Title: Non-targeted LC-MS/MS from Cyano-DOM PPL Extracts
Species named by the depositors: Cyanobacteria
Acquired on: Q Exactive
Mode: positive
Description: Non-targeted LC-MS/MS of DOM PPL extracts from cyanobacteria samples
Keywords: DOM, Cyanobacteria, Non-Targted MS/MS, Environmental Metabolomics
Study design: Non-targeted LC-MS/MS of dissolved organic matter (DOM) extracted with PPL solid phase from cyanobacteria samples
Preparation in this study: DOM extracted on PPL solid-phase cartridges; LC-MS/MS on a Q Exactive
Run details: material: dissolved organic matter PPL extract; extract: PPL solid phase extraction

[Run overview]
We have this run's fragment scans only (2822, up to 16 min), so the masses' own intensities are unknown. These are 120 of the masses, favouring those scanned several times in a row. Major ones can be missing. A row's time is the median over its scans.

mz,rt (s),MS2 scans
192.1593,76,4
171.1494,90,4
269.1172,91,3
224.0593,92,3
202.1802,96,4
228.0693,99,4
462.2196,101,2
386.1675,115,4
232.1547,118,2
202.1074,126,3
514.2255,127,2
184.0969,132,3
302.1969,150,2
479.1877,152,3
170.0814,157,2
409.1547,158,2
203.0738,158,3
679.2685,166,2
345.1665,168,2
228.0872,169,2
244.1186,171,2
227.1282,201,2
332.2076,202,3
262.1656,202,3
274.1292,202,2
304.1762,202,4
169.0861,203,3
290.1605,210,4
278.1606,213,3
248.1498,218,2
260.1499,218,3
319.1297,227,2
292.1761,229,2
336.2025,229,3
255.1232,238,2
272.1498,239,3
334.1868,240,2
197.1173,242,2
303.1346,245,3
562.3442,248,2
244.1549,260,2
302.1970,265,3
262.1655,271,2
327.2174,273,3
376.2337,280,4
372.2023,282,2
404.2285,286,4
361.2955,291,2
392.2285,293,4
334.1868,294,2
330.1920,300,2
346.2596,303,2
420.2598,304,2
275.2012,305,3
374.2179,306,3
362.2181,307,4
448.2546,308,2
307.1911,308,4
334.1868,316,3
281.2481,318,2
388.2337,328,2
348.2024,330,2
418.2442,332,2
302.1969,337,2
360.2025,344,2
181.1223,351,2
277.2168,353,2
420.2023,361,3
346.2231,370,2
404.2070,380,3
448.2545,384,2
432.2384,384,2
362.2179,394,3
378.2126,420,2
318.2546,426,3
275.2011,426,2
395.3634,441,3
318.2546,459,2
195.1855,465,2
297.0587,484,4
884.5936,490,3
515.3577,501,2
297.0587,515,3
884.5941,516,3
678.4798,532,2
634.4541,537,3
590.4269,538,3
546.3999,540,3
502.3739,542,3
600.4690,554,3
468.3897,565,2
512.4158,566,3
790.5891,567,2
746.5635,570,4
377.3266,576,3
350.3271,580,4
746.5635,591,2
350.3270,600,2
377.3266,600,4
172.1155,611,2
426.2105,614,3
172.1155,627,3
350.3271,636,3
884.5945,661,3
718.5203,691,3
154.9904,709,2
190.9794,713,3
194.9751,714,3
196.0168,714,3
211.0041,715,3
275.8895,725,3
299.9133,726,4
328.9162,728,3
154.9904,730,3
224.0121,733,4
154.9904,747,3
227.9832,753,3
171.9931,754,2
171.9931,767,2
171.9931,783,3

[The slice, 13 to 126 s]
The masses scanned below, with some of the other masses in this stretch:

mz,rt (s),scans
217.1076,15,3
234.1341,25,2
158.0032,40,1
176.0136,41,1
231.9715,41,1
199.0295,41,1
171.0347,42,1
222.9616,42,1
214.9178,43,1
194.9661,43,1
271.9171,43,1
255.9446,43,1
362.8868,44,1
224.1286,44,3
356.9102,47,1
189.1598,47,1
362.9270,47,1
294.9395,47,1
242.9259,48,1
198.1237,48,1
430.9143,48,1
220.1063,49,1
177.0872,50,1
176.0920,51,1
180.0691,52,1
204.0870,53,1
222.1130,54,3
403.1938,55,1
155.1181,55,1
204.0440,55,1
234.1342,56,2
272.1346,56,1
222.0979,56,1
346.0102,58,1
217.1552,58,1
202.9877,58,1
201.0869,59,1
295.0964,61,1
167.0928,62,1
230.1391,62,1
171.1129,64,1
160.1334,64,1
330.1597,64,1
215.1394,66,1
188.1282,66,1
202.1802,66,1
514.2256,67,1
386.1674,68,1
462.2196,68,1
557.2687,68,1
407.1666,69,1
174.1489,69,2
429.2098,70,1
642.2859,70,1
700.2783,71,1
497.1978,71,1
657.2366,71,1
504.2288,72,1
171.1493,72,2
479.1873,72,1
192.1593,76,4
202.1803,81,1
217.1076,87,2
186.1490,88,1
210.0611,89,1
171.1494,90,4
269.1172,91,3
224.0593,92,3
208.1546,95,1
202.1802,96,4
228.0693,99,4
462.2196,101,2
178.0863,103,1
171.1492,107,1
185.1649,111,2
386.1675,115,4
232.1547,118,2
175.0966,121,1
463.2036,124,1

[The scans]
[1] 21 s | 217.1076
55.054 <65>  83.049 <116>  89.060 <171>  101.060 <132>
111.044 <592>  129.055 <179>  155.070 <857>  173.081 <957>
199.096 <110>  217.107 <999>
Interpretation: Composition C10H17O5+; not identified further. Estimated probability 0.99.

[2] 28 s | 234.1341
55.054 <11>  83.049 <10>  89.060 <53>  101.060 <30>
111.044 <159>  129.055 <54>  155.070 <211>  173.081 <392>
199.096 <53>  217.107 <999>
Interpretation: Composition C10H20NO5+; not identified further. Estimated probability 1.00.

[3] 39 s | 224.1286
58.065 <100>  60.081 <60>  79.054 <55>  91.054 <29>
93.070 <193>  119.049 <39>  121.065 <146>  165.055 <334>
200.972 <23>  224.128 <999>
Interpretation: Assigned ions: 165.055 C9H9O3+, 121.065 C8H9O+, 93.070 C7H9+. Composition C12H18NO3+; not identified further. Estimated probability 1.00.
Structure candidates for C12H18NO3 [M]+, most likely first:
- tyrosine betaine, C[N+](C)(C)C(Cc1ccc(O)cc1)C(=O)O (0.10)
- C[N+](C)(C)CC(OC(=O)O)c1ccccc1 (in silico) (0.05)
- not listed (0.85)

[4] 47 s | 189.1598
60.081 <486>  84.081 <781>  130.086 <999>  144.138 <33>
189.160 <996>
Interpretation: Composition C9H21N2O2+; not identified further. Estimated probability 1.00. Likely class: Carboxylic acids and derivatives.

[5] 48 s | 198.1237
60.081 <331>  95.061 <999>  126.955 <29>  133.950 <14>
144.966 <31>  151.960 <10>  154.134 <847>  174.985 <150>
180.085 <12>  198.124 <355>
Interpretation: Peaks explained: 154.134 C8H16N3+, 95.061 C5H7N2+, 60.081 C3H10N+. Tentatively Hercynine, C[N+](C)(C)C(Cc1cnc[nH]1)C(=O)[O-] (C9H15N3O2, [M+H]+). Estimated probability 0.70. Likely class: Carboxylic acids and derivatives.
Structure candidates for C9H15N3O2 [M+H]+, most likely first:
- Hercynine, C[N+](C)(C)C(Cc1cnc[nH]1)C(=O)[O-] (0.70)
- not listed (0.30)

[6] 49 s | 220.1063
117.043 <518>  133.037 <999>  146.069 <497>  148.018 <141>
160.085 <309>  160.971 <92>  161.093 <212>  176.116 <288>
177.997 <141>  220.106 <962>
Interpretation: Comes out with scan 5, and the two masses fit one molecule, C9H15N3O2, as [M+H]+ there and [M+Na]+ here. That would make the ion C9H15N3NaO2+.
Structure candidates for C9H15N3O2 [M+Na]+, most likely first:
- Hercynine, C[N+](C)(C)C(Cc1cnc[nH]1)C(=O)[O-] (0.35)
- 2-[ethyl(methyl)amino]-3-(1H-imidazol-5-yl)propanoic acid, CCN(C)C(Cc1cnc[nH]1)C(=O)O (0.10)
- not listed (0.55)

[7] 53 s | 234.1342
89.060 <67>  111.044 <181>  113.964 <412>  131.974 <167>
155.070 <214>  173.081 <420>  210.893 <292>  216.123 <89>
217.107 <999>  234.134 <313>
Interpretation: Assigned ions: 217.107 C10H17O5+, 173.081 C8H13O4+. Composition C10H20NO5+; not identified further. Estimated probability 0.98.

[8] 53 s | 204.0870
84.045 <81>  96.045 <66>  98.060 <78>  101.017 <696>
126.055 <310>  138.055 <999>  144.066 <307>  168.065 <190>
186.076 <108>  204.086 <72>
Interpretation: Composition C8H14NO5+; not identified further. Estimated probability 1.00. Likely class: Organooxygen compounds.

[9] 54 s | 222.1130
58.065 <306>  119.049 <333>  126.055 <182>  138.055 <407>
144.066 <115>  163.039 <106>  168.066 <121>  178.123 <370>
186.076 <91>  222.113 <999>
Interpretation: Composition C12H16NO3+; not identified further. Estimated probability 1.00.

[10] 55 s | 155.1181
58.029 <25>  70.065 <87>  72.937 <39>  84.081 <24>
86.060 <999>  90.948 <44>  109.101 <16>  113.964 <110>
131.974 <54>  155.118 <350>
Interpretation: Peaks explained: 86.060 C4H8NO+, 70.065 C4H8N+. Composition C8H15N2O+; not identified further. Estimated probability 1.00.

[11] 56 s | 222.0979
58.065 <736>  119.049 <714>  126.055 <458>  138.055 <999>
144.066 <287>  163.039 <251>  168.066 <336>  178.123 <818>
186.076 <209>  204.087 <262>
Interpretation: Tentatively N-acetylglucosamine, CC(=O)NC1C(O)OC(CO)C(O)C1O or a related isomer (C8H15NO6, [M+H]+). Estimated probability 0.52. Likely class: Organooxygen compounds.
Structure candidates for C8H15NO6 [M+H]+, most likely first:
- N-acetylglucosamine, CC(=O)NC1C(O)OC(CO)C(O)C1O (0.19)
- N-Acetyl-D-Mannosamine, CC(=O)NC(C=O)C(O)C(O)C(O)CO (0.11)
- not listed (0.70)

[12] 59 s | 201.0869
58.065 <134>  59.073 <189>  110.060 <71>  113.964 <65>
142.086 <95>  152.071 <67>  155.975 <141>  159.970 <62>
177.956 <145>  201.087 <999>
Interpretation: Ion formula probably C8H13N2O4+. This spectrum alone may not be enough to confirm it.

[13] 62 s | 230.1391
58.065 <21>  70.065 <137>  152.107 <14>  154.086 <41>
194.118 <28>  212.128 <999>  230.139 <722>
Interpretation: Likely formula C11H19NO4 ([M+H]+, ion C11H20NO4+). Estimated probability 0.89.

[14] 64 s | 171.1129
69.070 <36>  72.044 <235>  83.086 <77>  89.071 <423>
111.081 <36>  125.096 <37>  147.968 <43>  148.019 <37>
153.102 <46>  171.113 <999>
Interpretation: Peaks explained: 153.102 C8H13N2O+, 89.071 C3H9N2O+, 83.086 C6H11+, 72.044 C3H6NO+. Composition C8H15N2O2+; not identified further. Estimated probability 0.99.

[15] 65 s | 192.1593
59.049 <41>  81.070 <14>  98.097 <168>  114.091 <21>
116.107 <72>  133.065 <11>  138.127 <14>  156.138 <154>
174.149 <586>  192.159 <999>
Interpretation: Level 2: Triisopropanolamine | C9H21NO3 | [M+H]+ | CC(O)CN(CC(C)O)CC(C)O

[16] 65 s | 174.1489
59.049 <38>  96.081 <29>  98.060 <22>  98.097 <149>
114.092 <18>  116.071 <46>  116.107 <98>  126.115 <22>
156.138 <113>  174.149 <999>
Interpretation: Composition C9H20NO2+; not identified further. Estimated probability 1.00.

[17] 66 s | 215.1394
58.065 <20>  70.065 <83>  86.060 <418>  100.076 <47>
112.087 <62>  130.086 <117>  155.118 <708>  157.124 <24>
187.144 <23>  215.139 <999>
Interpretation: Peaks explained: 155.118 C8H15N2O+, 130.086 C6H12NO2+, 86.060 C4H8NO+. Likely formula C10H18N2O3 ([M+H]+, ion C10H19N2O3+). Estimated probability 0.90.
Structure candidates for C10H18N2O3 [M+H]+, most likely first:
- H-Pro-Val-OH, CC(C)C(NC(=O)C1CCCN1)C(=O)O (0.13)
- not listed (0.87)

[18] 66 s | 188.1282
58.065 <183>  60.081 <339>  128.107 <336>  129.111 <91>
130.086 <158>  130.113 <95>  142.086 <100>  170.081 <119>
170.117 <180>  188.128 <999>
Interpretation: Fragment formulas: 128.107 C7H14NO+, 60.081 C3H10N+. Ion formula probably C9H18NO3+. Estimated probability 0.65.

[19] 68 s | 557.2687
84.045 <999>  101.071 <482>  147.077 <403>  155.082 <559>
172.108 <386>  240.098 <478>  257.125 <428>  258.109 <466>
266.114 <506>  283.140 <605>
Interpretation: Ranked ion formulas (unconfirmed): C21H41N4O13+ 0.46; C26H41N2O11+ 0.21. By mass alone: 172.108 C7H14N3O2+, 147.077 C5H11N2O3+, 101.071 C4H9N2O+, 84.045 C4H6NO+.

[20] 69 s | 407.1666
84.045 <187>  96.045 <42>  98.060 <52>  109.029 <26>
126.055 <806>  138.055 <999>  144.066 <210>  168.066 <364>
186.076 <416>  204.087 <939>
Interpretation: Composition C16H27N2O10+; not identified further. Estimated probability 1.00. Likely class: Organooxygen compounds.

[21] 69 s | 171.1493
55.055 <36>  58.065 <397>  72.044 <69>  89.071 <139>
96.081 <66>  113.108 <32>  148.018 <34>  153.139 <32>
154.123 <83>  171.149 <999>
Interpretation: Peaks explained: 89.071 C3H9N2O+, 58.065 C3H8N+. Likely formula C9H18N2O ([M+H]+, ion C9H19N2O+). Estimated probability 0.86.
Structure candidates for C9H18N2O [M+H]+, most likely first:
- CC1(C)CC(=NO)CC(C)(C)N1 (0.10)
- not listed (0.90)

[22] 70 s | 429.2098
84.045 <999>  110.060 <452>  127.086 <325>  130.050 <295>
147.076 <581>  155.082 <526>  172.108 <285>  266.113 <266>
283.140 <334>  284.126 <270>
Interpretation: Ion formula probably C17H29N6O7+. Estimated probability 0.60.

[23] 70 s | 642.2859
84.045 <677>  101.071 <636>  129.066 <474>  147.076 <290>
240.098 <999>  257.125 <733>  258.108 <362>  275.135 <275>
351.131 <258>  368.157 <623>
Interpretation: Ranked ion formulas (unconfirmed): C24H44N5O15+ 0.17. By mass alone: 147.076 C5H11N2O3+, 129.066 C5H9N2O2+, 101.071 C4H9N2O+, 84.045 C4H6NO+.

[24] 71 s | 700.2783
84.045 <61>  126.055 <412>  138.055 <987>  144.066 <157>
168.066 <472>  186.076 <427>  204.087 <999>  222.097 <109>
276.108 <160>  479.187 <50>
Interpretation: Fragments: 204.087 C8H14NO5+, 138.055 C7H8NO2+. Likely formula C27H45N3O18 ([M+H]+, ion C27H46N3O18+). Estimated probability 0.99. Likely class: Organooxygen compounds.
Structure candidates for C27H45N3O18 [M+H]+, most likely first:
- CC(=O)NC1C(O)OC(CO)C(OC2OC(CO)C(OC3OC(CO)C(O)C(O)C3NC(C)=O)C(OC(C)C(=O)O)C2NC(C)=O)C1O (0.47)
- not listed (0.53)

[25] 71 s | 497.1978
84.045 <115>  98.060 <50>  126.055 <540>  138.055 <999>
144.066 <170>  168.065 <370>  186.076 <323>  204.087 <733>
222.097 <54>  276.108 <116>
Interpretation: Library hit: (NAG)(NAM)-None; C19H32N2O13; [M+H]+; C1(OC2OC(CO)C(O)C(O)C2NC(C)=O)C(CO)OC(O)C(NC(C)=O)C1OC(C)C(=O)O. Class: Organic oxygen compounds > Organooxygen compounds.

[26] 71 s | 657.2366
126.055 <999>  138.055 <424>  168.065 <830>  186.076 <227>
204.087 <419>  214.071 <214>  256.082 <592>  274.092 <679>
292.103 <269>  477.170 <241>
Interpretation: Fragments: 168.065 C8H10NO3+, 126.055 C6H8NO2+. Composition C25H41N2O18+; not identified further. Estimated probability 1.00. Likely class: Organooxygen compounds.

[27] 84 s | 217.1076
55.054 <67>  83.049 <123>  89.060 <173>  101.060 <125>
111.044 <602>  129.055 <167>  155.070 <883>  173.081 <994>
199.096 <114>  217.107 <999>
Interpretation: Composition C10H17O5+; not identified further. Estimated probability 0.99.

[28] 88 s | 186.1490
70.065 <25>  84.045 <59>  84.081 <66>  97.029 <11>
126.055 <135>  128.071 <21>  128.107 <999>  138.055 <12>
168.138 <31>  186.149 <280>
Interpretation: Ion formula probably C10H20NO2+. Estimated probability 0.85.

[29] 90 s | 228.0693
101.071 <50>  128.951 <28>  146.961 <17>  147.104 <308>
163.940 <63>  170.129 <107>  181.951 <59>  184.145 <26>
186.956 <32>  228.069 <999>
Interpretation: Ion formula probably C10H14NO3S+.

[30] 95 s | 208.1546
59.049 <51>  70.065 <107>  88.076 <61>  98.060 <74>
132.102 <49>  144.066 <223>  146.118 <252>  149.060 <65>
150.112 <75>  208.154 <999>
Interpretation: Composition C9H22NO4+; not identified further. This scan alone may not settle the call. Estimated probability 0.91.

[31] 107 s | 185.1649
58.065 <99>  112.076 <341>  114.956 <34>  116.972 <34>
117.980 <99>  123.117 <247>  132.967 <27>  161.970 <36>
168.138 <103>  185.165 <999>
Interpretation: Composition C10H21N2O+; not identified further. Estimated probability 0.96.

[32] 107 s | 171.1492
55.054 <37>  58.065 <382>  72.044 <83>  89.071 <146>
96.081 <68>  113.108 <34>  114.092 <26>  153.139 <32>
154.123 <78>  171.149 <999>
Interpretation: Likely formula C9H18N2O ([M+H]+, ion C9H19N2O+). Estimated probability 0.86.
Structure candidates for C9H18N2O [M+H]+, most likely first:
- CC1(C)CC(=NO)CC(C)(C)N1 (0.10)
- not listed (0.90)

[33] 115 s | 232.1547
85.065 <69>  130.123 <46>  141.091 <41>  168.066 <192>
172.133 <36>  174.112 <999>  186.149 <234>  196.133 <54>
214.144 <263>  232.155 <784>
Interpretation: Composition C11H22NO4+; not identified further. Estimated probability 0.99.

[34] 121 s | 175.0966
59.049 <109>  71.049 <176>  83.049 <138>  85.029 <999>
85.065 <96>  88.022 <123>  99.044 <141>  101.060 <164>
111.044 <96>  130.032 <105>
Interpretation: Composition C8H15O4+; not identified further. Estimated probability 1.00.

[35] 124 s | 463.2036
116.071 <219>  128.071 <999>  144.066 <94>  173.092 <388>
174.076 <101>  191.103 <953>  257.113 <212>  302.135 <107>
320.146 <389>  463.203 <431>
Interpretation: Likely formula C18H30N4O10 ([M+H]+, ion C18H31N4O10+). Estimated probability 0.97.
Structure candidates for C18H30N4O10 [M+H]+, most likely first:
- CC(O)C(=O)NC(C)C(=O)NC(CCC(=O)NC(CCCC(N)C(=O)O)C(=O)O)C(=O)O (in silico) (0.22)
- not listed (0.78)

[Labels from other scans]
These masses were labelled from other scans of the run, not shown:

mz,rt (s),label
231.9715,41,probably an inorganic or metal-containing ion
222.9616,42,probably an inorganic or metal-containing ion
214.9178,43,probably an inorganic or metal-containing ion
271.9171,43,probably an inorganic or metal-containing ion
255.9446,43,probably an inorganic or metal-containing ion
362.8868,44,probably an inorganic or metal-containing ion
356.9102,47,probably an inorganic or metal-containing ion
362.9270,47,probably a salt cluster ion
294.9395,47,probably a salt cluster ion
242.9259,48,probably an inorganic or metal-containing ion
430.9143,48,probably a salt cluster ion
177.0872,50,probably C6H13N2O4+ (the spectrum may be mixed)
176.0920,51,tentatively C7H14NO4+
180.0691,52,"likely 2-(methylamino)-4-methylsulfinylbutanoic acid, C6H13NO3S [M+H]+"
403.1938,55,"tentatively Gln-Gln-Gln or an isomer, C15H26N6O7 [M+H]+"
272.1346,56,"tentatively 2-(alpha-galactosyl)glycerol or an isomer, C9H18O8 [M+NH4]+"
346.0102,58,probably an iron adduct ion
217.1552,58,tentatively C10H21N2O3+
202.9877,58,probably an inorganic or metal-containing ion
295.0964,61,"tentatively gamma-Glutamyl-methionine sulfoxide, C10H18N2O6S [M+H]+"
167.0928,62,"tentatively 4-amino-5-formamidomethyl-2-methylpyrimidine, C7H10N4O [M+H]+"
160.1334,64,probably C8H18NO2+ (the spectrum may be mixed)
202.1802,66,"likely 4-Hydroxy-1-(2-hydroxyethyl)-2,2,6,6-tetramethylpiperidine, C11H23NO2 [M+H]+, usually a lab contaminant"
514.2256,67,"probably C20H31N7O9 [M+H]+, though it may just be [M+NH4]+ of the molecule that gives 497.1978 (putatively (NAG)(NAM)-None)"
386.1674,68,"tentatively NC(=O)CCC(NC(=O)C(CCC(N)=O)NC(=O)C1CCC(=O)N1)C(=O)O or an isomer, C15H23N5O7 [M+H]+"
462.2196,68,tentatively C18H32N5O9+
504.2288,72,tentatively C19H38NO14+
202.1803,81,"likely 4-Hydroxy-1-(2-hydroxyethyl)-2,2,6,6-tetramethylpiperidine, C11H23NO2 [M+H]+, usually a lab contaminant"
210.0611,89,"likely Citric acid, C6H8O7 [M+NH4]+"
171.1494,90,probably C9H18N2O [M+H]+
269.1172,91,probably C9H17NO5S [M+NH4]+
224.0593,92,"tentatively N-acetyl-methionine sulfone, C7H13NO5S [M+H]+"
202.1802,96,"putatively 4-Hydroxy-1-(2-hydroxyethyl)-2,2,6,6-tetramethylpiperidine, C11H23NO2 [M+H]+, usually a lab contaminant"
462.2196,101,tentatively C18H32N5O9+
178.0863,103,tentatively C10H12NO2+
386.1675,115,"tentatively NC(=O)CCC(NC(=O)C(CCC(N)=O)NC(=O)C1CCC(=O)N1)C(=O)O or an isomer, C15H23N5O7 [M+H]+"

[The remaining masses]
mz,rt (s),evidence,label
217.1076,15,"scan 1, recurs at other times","C10H17O5+ (perhaps background, or a peak's tail)"
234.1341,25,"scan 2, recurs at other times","C10H20NO5+ (perhaps background, or a peak's tail)"
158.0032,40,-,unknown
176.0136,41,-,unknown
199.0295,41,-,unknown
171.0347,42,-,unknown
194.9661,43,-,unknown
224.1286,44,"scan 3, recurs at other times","C12H18NO3+ (perhaps background, or a peak's tail)"
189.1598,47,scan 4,C9H21N2O2+
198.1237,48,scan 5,"tentatively Hercynine, C9H15N3O2 [M+H]+"
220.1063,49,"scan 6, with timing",probably [M+Na]+ of the molecule that gives 198.1237 (tentatively Hercynine)
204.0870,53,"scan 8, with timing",probably [M+H-H2O]+ of the molecule that gives 222.0979 (tentatively N-acetylglucosamine or an isomer)
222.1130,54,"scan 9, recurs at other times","C12H16NO3+ (perhaps background, or a peak's tail)"
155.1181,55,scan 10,C8H15N2O+
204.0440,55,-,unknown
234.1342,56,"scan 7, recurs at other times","C10H20NO5+ (perhaps background, or a peak's tail)"
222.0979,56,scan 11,"tentatively N-acetylglucosamine or an isomer, C8H15NO6 [M+H]+"
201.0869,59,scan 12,tentatively C8H13N2O4+
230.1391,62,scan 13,probably C11H19NO4 [M+H]+
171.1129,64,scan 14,C8H15N2O2+
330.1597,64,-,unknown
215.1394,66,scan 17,probably C10H18N2O3 [M+H]+
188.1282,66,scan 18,tentatively C9H18NO3+
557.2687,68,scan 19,unknown
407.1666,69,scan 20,C16H27N2O10+
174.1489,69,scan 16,C9H20NO2+
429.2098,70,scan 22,tentatively C17H29N6O7+
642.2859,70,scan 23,unknown
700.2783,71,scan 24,probably C27H45N3O18 [M+H]+
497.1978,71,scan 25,"putatively (NAG)(NAM)-None, C19H32N2O13 [M+H]+"
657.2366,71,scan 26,C25H41N2O18+
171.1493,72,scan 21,probably C9H18N2O [M+H]+
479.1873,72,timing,probably [M+H-H2O]+ of the molecule that gives 497.1978 (putatively (NAG)(NAM)-None)
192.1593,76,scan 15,"putatively Triisopropanolamine, C9H21NO3 [M+H]+, usually a lab contaminant"
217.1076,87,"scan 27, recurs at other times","C10H17O5+ (perhaps background, or a peak's tail)"
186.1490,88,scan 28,tentatively C10H20NO2+
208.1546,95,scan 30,probably C9H22NO4+
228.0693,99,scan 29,tentatively C10H14NO3S+
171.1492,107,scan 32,probably C9H18N2O [M+H]+
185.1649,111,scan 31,C10H21N2O+
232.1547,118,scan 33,C11H22NO4+
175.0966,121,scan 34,C8H15O4+
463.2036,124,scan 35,probably C18H30N4O10 [M+H]+

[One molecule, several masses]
- At 48 s, 2 masses probably come from one molecule, tentatively Hercynine (C9H15N3O2): 198.1237 [M+H]+ and 220.1063 [M+Na]+.
- At 56 s, 2 masses probably come from one molecule, tentatively N-acetylglucosamine or an isomer (C8H15NO6): 222.0979 [M+H]+ and 204.0870 [M+H-H2O]+.
- At 71 s, 2 masses probably come from one molecule, putatively (NAG)(NAM)-None (C19H32N2O13): 497.1978 [M+H]+ and 479.1873 [M+H-H2O]+.